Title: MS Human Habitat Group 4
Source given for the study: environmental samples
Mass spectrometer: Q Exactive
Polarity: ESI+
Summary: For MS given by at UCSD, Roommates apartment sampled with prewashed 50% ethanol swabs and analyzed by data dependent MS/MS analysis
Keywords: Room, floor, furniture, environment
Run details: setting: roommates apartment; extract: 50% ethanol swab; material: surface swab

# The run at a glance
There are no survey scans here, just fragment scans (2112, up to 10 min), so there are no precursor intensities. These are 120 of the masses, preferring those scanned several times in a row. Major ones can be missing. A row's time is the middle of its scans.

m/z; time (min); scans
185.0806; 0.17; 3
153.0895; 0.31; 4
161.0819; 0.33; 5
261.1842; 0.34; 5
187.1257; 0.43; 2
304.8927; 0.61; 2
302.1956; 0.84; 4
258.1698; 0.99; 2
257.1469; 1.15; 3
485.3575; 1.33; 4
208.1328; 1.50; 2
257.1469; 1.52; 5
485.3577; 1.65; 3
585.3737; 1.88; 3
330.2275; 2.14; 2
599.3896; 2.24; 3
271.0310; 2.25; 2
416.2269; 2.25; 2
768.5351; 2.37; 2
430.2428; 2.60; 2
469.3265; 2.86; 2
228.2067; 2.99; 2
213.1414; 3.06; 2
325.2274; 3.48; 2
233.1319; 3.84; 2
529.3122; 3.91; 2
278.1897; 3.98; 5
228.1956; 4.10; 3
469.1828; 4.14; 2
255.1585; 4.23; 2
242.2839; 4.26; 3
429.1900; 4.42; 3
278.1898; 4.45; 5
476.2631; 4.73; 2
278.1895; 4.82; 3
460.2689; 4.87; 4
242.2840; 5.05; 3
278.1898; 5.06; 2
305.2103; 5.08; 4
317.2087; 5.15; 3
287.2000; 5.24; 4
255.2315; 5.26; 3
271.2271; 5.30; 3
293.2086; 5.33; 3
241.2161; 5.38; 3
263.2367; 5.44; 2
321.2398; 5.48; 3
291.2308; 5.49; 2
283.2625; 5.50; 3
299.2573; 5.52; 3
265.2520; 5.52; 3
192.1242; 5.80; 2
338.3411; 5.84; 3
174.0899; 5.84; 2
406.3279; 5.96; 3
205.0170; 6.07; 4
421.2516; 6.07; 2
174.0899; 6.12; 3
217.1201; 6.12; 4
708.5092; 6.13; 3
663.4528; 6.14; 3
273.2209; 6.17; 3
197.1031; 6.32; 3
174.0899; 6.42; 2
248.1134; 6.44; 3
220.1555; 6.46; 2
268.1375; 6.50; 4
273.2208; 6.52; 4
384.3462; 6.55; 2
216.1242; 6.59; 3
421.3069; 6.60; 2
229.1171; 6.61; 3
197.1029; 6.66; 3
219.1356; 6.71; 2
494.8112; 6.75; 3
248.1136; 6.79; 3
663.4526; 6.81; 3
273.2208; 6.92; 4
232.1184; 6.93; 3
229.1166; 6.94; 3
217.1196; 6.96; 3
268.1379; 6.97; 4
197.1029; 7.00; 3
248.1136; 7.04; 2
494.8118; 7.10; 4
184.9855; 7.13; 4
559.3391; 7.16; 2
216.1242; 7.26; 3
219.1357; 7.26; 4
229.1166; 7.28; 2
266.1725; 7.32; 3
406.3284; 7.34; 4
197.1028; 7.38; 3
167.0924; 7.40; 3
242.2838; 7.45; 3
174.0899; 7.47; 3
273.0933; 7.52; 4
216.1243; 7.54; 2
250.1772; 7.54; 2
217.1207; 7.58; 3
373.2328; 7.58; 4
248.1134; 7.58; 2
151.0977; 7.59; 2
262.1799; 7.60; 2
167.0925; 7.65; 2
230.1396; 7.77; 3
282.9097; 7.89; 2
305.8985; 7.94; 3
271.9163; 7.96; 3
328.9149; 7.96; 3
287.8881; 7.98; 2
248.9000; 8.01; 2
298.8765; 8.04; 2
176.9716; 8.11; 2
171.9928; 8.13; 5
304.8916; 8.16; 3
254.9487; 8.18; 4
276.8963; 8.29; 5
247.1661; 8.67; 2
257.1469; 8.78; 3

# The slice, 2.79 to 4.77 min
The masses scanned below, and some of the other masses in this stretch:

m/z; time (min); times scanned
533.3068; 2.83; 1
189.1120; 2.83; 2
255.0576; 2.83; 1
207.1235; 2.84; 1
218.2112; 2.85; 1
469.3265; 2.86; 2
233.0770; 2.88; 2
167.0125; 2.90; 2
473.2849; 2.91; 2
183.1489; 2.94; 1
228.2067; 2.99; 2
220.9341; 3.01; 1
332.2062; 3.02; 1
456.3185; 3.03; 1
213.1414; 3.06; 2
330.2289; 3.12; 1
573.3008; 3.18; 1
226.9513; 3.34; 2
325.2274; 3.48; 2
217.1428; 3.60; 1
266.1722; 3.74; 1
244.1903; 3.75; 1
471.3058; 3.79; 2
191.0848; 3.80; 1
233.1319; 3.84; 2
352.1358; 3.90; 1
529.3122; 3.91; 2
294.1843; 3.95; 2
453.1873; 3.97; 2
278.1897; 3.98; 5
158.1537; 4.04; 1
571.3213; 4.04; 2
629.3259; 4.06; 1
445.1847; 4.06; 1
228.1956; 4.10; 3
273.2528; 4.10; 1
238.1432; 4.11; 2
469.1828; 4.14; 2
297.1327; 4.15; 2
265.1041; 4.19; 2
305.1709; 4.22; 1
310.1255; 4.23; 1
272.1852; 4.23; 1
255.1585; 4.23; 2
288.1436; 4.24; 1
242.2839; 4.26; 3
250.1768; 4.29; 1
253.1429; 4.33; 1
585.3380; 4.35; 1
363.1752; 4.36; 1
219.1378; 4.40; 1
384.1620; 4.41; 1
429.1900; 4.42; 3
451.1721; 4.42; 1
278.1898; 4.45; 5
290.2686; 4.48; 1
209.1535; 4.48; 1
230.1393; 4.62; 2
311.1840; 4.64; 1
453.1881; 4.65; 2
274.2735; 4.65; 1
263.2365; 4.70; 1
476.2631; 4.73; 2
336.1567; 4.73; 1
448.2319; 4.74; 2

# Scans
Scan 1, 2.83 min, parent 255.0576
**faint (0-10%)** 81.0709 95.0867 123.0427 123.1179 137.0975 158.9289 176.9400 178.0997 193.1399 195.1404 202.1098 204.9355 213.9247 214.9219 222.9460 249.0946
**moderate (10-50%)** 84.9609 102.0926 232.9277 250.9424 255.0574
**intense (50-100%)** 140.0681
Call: Formula: undetermined. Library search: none.

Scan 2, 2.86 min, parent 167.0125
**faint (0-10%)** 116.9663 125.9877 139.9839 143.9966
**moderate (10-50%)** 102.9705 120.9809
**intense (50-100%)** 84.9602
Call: Likely inorganic or metal-containing ion. (p = 0.80)

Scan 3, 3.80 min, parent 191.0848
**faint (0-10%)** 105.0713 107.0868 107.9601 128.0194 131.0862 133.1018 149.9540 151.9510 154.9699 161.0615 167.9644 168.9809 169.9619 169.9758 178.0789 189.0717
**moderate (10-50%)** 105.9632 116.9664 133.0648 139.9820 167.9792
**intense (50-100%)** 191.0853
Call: The ion is C15H11+. May be an in-source fragment.

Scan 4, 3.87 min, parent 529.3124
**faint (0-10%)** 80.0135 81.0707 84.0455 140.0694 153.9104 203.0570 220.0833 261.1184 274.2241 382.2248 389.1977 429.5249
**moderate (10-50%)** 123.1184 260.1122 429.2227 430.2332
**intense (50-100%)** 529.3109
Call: Fragments with one fitting formula: 81.0707 C6H9+, 80.0135 C4H2NO+. Formula: undetermined. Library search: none.

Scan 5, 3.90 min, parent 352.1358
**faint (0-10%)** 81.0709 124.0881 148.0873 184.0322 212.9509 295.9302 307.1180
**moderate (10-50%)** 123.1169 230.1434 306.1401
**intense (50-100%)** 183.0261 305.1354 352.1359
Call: Fragments with one fitting formula: 123.1169 C9H15+, 81.0709 C6H9+. Formula: undetermined. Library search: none.

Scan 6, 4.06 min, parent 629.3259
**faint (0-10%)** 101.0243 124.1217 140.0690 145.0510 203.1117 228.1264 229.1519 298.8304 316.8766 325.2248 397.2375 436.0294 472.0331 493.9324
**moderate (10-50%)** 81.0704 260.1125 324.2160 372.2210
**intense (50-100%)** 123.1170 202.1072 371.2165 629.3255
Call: Fragments with one fitting formula: 123.1170 C9H15+, 101.0243 C4H5O3+, 81.0704 C6H9+. Formula: undetermined. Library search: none.

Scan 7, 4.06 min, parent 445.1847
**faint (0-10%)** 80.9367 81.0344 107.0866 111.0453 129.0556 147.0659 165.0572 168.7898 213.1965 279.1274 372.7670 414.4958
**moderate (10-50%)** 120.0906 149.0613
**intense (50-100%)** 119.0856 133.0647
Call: Ion C24H29O8+, likely [M+H]+ of C24H28O8; structure open. (p = 0.74).
Peaks: 119.0856 C9H11+ | 133.0647 C9H9O+ | 147.0659 C6H11O4+

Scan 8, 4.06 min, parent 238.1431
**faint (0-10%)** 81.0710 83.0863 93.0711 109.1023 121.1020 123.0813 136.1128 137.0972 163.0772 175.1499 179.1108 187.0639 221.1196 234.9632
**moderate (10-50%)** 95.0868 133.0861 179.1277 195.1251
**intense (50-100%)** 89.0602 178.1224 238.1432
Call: Ion formula probably C13H20NO3+. This spectrum alone may not be enough to confirm it. (p = 0.57).
Peaks: 178.1224 C11H16NO+ (loss of C2H4O2) | 195.1251 C11H17NO2+• | 238.1432 C13H20NO3+ (precursor)

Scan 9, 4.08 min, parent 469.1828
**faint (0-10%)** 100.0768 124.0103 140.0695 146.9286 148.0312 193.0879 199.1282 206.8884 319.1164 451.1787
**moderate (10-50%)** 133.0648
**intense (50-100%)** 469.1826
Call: Ion formula probably C24H30NaO8+. (p = 0.74).
Peaks: 133.0648 C9H9O+ | 319.1164 C15H20NaO6+ | 469.1826 C24H30NaO8+ (precursor)
Possible structures for C24H30O8 [M+Na]+ (probability): CC=Cc1cc(OC)c(OC(C)C(OC(C)=O)c2cc(OC)c(O)c(OC)c2)c(OC)c1 0.46 | none of these 0.54

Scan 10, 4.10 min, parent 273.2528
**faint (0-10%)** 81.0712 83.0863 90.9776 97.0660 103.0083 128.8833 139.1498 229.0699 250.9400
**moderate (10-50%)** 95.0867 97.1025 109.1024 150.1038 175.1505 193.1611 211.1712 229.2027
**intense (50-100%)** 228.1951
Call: Neutral losses: C2H7N to 228.1951. Fragments with one fitting formula: 83.0863 C6H11+. Formula: undetermined. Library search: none.

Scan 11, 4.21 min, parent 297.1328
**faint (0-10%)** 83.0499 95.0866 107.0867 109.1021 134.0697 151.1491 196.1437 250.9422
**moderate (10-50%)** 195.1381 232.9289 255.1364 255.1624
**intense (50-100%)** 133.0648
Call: Ion C15H21O6+, likely [M+H]+ of C15H20O6; structure open. (p = 0.75).
Peaks: 133.0648 C9H9O+ | 195.1381 C12H19O2+

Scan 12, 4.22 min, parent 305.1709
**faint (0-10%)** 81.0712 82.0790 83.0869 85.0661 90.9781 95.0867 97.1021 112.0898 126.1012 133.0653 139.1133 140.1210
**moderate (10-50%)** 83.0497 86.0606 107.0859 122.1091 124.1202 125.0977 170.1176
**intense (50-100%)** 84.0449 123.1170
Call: Ion formula probably C16H26NaO4+. This ion alone may not settle the call. (p = 0.55).
Peaks: 83.0497 C5H7O+ | 107.0859 C8H11+ | 123.1170 C9H15+ | 133.0653 C9H9O+

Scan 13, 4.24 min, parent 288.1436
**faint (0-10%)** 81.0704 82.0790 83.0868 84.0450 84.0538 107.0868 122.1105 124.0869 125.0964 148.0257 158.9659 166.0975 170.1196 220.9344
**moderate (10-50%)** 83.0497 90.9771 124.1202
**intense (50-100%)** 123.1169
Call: Ion formula probably C13H22NO6+. This spectrum alone may not be enough to confirm it. (p = 0.62).
Peaks: 81.0704 C6H9+ | 83.0497 C5H7O+ | 123.1169 C9H15+

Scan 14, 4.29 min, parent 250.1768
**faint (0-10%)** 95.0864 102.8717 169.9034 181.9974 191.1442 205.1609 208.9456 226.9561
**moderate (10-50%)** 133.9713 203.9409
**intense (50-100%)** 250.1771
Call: Ion formula probably C13H25NNaO2+. This ion alone may not settle the call.

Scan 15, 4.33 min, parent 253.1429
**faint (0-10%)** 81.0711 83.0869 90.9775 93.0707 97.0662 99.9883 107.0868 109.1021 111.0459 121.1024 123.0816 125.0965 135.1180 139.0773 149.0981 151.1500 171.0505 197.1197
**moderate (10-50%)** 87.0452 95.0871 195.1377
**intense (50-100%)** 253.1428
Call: Ion formula probably C14H21O4+. This spectrum alone may not be enough to confirm it. (p = 0.73).
Peaks: 87.0452 C4H7O2+ | 93.0707 C7H9+ | 107.0868 C8H11+ | 109.1021 C8H13+ | 121.1024 C9H13+ | 123.0816 C8H11O+ | 125.0965 C8H13O+ | 135.1180 C10H15+ | 195.1377 C12H19O2+ (loss of C2H2O2) | 253.1428 C14H21O4+ (precursor)

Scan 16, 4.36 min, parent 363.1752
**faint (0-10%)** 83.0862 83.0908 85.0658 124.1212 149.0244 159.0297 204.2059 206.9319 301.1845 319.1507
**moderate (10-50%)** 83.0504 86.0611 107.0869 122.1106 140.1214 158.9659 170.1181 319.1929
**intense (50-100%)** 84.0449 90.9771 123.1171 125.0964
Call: Fragments with one fitting formula: 170.1181 C9H16NO2+, 123.1171 C9H15+, 86.0611 C4H8NO+, 85.0658 C5H9O+, 84.0449 C4H6NO+, 83.0862 C6H11+. Formula: undetermined. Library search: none.

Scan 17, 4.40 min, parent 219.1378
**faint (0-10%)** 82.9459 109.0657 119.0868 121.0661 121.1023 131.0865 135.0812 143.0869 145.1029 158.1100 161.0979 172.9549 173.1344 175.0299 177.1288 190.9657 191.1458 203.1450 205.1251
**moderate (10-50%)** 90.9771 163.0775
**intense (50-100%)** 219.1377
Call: Ion formula probably C14H19O2+. This spectrum alone may not be enough to confirm it.

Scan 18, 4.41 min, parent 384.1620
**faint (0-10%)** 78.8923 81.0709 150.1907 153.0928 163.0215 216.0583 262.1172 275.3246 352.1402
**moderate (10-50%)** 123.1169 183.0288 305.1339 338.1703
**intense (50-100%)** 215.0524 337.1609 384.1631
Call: Ion C16H27NNaO8+, likely [M+Na]+ of C16H27NO8; structure open. (p = 0.73).
Peaks: 81.0709 C6H9+ | 123.1169 C9H15+ | 183.0288 C8H7O5+ | 215.0524 C7H12NaO6+ | 384.1631 C16H27NNaO8+ (precursor)

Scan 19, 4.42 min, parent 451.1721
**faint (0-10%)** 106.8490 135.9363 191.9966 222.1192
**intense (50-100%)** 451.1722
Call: The ion is C24H28NaO7+. This ion alone may not settle the call.

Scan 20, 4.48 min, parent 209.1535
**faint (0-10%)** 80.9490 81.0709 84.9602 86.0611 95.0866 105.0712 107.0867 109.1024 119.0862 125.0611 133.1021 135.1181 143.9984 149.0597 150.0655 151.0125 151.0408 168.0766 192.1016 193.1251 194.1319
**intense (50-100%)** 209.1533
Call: The ion is C13H21O2+. This scan alone may not settle the call.

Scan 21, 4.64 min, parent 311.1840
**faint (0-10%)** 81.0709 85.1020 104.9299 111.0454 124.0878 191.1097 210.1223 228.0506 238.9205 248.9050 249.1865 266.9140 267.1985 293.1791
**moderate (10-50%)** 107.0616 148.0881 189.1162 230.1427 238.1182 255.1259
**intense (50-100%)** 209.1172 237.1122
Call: Ion formula probably C17H27O5+. (p = 0.58).
Peaks: 81.0709 C6H9+ | 85.1020 C6H13+ | 148.0881 C10H12O+• | 209.1172 C12H17O3+ | 237.1122 C13H17O4+ (loss of C4H10O) | 249.1865 C16H25O2+ (loss of CH2O3)

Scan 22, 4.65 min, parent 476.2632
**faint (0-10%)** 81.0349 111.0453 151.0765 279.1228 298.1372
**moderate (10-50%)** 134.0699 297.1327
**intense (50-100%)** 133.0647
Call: Ion formula probably C26H38NO7+. (p = 0.52).
Peaks: 133.0647 C9H9O+ | 279.1228 C15H19O5+ | 297.1327 C15H21O6+

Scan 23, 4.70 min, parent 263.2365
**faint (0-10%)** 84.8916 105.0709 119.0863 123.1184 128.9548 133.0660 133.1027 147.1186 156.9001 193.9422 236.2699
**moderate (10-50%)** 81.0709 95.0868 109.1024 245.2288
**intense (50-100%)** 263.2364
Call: The ion is C18H31O+.

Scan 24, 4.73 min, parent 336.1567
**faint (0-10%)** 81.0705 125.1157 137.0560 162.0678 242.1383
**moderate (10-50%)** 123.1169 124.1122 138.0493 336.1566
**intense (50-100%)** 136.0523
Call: Ion formula probably C15H27ClNO5+. (p = 0.50).
Peaks: 123.1169 C9H15+ | 124.1122 C8H14N+ | 136.0523 C5H11ClNO+ | 162.0678 C7H13ClNO+ | 242.1383 C12H20NO4+ (loss of C3H7ClO) | 336.1566 C15H27ClNO5+ (precursor)
Possible structures for C15H26ClNO5 [M+H]+ (probability): CC1(C)CC(OC(=O)CCC(=O)O)CC(C)(C)N1OCCCl (in silico) 0.15 | none of these 0.85

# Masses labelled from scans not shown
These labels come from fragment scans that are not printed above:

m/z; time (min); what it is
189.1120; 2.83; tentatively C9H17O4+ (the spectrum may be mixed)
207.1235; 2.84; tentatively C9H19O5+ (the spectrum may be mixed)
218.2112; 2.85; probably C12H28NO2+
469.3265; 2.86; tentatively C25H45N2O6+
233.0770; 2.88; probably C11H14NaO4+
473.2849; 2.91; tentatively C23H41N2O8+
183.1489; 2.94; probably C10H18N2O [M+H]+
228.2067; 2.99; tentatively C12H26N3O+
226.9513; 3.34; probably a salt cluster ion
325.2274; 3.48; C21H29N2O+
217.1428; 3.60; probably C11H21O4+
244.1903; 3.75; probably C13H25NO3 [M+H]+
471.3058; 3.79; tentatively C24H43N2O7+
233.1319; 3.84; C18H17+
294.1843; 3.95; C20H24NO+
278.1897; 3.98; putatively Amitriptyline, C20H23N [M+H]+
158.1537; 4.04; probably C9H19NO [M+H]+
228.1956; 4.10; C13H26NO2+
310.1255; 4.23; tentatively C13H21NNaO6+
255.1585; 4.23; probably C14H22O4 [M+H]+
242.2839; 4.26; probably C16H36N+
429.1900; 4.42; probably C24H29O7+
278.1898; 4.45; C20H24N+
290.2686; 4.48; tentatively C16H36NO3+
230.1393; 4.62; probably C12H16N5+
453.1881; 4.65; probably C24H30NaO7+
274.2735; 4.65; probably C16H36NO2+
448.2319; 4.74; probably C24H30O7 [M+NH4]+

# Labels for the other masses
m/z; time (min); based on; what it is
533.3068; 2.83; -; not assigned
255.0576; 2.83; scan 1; not assigned
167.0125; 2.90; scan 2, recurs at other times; probably an inorganic or metal-containing ion (perhaps background, or a peak's tail)
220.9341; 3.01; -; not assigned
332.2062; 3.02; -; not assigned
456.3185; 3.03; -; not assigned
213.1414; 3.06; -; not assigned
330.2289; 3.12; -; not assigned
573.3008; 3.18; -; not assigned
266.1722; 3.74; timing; probably [M+Na]+ of the molecule that gives 244.1903 (C13H25NO3)
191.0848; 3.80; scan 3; probably C15H11+
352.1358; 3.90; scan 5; not assigned
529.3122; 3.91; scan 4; not assigned
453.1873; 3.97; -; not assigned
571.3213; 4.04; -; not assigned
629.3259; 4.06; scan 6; not assigned
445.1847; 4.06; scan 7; probably C24H28O8 [M+H]+
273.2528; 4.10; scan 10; not assigned
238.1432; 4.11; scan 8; tentatively C13H20NO3+
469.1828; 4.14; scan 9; tentatively C24H30NaO8+
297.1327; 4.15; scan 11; probably C15H20O6 [M+H]+
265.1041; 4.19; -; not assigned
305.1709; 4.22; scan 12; tentatively C16H26NaO4+
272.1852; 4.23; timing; probably [M+NH4]+ of the molecule that gives 255.1585 (C14H22O4)
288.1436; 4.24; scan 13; tentatively C13H22NO6+
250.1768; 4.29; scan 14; tentatively C13H25NNaO2+
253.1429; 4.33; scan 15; tentatively C14H21O4+
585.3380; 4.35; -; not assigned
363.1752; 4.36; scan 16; not assigned
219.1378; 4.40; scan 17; tentatively C14H19O2+
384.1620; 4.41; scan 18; probably C16H27NO8 [M+Na]+
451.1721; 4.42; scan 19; probably C24H28NaO7+
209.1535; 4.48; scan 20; probably C13H21O2+
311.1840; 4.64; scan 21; tentatively C17H27O5+
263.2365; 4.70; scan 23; probably C18H31O+
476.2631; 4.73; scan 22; tentatively C26H38NO7+
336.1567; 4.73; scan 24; tentatively C15H27ClNO5+

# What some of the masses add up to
- At 3.75 min, 2 masses probably come from one molecule, C13H25NO3: 244.1903 [M+H]+ and 266.1722 [M+Na]+.
- At 4.23 min, 2 masses probably come from one molecule, C14H22O4: 255.1585 [M+H]+ and 272.1852 [M+NH4]+.